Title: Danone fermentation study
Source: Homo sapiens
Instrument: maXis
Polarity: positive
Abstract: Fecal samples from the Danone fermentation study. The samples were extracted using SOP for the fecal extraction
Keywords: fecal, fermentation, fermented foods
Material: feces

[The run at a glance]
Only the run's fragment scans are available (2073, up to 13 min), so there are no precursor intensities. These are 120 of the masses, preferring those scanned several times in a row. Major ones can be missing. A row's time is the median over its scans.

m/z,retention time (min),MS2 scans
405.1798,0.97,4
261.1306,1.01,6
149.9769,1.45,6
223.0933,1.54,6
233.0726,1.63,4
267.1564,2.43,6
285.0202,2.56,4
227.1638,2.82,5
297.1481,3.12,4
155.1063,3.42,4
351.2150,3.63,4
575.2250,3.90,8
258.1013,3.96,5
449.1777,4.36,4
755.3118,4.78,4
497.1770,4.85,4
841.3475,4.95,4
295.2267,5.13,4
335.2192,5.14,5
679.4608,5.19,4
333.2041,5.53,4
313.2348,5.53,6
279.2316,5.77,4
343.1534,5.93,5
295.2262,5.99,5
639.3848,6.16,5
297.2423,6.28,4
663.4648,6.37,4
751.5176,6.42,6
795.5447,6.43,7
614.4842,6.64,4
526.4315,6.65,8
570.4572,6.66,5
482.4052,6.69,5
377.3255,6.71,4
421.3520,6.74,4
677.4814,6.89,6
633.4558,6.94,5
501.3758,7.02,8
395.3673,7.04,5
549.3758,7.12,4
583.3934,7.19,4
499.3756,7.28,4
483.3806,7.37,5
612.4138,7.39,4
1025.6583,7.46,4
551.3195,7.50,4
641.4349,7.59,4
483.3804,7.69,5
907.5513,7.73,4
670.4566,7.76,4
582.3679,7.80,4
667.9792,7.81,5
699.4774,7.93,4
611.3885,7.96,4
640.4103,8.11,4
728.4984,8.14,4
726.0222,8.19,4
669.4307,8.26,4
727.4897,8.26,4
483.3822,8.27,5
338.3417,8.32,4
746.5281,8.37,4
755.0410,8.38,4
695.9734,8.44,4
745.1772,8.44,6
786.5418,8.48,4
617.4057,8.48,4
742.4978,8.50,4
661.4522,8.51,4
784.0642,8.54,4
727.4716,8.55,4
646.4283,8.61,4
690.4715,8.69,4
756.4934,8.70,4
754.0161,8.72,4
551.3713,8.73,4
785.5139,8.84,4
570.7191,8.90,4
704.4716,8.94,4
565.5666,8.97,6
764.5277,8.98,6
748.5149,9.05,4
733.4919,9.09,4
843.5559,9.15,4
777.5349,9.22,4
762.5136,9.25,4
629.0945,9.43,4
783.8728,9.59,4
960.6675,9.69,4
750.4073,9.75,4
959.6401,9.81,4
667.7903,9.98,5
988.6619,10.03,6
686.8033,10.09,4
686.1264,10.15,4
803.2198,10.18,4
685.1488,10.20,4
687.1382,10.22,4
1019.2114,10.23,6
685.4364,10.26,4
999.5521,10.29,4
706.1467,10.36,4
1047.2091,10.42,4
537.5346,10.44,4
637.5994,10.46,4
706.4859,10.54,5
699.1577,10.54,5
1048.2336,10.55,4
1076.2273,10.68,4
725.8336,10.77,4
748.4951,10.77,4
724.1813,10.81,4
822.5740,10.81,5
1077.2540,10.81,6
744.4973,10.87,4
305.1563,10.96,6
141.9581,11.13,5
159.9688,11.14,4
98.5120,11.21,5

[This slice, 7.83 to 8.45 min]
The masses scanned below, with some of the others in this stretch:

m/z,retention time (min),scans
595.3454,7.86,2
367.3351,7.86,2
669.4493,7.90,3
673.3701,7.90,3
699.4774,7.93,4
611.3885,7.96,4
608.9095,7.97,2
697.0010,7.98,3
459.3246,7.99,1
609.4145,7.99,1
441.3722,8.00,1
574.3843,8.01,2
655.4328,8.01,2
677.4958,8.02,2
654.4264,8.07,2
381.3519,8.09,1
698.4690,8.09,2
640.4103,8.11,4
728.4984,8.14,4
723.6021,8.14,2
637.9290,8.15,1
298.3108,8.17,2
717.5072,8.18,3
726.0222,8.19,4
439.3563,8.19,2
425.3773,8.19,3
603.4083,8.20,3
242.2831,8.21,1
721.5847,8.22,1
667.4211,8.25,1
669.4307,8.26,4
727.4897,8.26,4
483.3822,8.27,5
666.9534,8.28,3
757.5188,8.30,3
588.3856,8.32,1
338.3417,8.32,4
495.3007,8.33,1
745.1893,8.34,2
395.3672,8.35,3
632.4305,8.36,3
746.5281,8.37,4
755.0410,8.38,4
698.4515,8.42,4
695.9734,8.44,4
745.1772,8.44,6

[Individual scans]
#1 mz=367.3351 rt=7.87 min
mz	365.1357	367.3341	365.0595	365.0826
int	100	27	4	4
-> The ion is C27H43+. A better scan would help confirm this. Some main peaks are unassigned, so the spectrum may be mixed.

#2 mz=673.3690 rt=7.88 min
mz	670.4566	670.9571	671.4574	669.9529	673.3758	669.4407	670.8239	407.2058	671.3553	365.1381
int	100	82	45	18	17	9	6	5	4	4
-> Ion formula probably C39H54NaO8+. This ion alone may not settle the call. Some main peaks are unassigned, so the spectrum may be mixed.

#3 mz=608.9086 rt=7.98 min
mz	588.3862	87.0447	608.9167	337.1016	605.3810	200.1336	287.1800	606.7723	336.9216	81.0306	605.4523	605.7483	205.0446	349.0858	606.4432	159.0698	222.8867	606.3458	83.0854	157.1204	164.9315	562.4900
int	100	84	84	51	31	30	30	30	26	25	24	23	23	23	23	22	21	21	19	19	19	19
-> By mass alone: 87.0447 C4H7O2+, 83.0854 C6H11+. No confident formula. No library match.

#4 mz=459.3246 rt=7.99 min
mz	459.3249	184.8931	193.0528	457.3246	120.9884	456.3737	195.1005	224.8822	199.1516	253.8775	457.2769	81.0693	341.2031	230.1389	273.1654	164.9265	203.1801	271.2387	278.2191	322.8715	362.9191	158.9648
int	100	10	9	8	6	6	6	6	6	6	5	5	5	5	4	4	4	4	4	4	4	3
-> Ion formula probably C30H44NaO2+. This ion alone may not settle the call.

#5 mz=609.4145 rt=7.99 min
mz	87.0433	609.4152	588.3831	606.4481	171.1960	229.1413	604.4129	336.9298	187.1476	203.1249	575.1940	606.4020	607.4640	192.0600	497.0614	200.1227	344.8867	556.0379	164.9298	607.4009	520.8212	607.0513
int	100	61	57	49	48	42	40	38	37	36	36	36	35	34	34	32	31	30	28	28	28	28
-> Ion formula probably C38H57O6+. Some main peaks are unassigned, so the spectrum may be mixed.

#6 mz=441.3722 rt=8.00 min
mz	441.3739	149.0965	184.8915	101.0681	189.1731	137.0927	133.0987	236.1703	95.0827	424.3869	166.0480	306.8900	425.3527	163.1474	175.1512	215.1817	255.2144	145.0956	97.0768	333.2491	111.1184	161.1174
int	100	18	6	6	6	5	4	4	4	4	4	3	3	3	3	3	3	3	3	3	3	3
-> Ion formula probably C30H49O2+.

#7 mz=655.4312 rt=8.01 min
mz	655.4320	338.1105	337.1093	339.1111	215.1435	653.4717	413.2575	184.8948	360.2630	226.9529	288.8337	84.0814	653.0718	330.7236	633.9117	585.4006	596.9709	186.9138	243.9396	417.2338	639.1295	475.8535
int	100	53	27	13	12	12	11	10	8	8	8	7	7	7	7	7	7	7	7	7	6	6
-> By mass alone: 84.0814 C5H10N+. No confident formula. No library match.

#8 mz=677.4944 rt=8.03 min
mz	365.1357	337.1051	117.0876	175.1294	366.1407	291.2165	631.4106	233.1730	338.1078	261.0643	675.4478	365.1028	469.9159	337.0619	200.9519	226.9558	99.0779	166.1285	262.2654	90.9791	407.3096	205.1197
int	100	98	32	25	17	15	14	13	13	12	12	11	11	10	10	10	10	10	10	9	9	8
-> Ion formula probably C40H69O8+. A better scan would help confirm this.

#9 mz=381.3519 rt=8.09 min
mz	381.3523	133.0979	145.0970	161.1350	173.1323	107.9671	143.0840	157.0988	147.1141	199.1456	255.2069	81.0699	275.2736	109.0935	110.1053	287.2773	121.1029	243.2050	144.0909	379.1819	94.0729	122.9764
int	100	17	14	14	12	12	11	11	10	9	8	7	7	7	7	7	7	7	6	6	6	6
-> The ion is C28H45+. A better scan would help confirm this.

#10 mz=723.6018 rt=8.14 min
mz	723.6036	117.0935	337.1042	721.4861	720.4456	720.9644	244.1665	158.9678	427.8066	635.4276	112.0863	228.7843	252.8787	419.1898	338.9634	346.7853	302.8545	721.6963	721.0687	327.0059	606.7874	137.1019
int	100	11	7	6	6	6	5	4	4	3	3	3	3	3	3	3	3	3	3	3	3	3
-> Ion formula probably C44H80N2NaO4+. This ion alone may not settle the call.

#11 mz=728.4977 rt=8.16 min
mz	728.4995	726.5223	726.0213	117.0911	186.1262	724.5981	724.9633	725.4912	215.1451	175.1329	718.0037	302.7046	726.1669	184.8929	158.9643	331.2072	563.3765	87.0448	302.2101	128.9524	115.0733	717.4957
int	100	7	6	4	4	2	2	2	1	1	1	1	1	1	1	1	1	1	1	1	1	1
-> By mass alone: 117.0911 C6H13O2+, 87.0448 C4H7O2+. No confident formula. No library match.

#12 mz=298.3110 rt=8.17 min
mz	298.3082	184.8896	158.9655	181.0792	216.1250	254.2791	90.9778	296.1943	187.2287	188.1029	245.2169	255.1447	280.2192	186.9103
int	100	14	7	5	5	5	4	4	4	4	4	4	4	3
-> Ion formula probably C19H40NO+.

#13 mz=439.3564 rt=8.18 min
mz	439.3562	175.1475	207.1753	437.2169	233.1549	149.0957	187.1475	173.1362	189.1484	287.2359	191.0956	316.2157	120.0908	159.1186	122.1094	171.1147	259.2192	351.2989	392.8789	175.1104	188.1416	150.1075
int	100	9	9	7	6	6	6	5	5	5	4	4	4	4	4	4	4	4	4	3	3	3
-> Ion formula probably C30H47O2+.

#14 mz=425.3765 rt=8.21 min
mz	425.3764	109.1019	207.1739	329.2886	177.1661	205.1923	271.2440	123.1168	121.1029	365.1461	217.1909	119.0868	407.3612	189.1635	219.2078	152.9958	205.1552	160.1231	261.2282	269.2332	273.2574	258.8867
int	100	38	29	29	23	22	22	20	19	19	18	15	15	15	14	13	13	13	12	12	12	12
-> Ion formula probably C30H49O+.

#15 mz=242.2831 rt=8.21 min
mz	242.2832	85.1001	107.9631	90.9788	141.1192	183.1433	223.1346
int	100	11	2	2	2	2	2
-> Ion formula probably C16H36N+. A better scan would help confirm this.

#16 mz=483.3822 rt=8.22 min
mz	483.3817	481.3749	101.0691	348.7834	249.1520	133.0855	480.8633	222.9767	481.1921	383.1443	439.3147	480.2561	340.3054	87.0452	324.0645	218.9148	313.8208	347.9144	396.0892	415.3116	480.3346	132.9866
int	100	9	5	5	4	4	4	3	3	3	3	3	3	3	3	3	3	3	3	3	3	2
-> Ion formula probably C32H51O3+. A better scan would help confirm this.

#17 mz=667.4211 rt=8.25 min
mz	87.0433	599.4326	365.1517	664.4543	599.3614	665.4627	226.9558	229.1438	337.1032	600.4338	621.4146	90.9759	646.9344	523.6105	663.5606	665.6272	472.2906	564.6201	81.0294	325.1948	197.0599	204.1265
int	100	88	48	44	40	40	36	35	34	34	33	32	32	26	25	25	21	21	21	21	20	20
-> Ion formula probably C38H60NaO8+. A better scan would help confirm this.

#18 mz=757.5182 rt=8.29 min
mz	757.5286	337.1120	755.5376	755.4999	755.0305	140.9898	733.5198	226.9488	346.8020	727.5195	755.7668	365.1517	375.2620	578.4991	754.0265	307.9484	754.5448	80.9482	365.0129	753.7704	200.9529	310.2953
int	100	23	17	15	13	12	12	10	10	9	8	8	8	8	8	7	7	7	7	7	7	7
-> No confident formula. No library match.

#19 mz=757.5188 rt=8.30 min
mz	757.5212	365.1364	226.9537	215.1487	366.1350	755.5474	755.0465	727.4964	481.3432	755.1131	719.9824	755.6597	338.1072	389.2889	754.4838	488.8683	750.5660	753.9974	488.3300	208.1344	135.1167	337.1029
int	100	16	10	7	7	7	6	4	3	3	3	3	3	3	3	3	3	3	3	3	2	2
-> By mass alone: 135.1167 C10H15+. No confident formula. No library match.

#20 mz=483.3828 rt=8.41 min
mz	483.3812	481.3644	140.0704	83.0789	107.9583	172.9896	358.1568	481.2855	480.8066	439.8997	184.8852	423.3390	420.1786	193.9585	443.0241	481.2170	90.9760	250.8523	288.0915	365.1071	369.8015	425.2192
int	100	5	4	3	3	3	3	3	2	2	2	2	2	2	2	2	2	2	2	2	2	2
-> Ion formula probably C32H51O3+. A better scan would help confirm this.

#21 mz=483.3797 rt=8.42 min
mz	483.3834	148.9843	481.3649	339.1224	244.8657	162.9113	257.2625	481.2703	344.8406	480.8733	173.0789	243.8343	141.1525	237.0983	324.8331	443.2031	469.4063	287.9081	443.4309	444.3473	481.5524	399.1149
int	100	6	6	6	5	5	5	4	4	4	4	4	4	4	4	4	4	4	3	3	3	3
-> The ion is C30H52NaO3+. This ion alone may not settle the call.

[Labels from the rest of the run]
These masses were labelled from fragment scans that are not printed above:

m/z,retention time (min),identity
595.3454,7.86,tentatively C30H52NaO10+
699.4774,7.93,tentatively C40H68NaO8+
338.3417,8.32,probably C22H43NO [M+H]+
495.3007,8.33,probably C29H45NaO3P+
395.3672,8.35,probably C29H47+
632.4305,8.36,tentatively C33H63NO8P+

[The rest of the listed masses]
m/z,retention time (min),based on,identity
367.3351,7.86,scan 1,probably C27H43+ (the spectrum may be mixed)
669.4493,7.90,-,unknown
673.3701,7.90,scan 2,tentatively C39H54NaO8+ (the spectrum may be mixed)
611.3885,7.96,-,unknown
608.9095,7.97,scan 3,unknown
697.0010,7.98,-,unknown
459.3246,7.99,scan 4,tentatively C30H44NaO2+
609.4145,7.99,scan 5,tentatively C38H57O6+ (the spectrum may be mixed)
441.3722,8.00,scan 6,tentatively C30H49O2+
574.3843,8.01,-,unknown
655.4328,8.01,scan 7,unknown
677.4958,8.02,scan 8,tentatively C40H69O8+
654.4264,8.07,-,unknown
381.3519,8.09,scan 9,probably C28H45+
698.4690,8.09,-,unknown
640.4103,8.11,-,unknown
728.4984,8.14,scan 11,unknown
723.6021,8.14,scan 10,tentatively C44H80N2NaO4+
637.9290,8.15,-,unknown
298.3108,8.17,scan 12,tentatively C19H40NO+
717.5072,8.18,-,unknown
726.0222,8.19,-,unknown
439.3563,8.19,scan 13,tentatively C30H47O2+
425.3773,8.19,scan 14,tentatively C30H49O+
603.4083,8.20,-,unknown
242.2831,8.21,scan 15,tentatively C16H36N+
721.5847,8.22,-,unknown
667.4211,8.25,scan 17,tentatively C38H60NaO8+
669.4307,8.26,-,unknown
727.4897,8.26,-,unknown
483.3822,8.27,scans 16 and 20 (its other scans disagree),tentatively C32H51O3+
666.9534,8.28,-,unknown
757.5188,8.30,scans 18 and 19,unknown
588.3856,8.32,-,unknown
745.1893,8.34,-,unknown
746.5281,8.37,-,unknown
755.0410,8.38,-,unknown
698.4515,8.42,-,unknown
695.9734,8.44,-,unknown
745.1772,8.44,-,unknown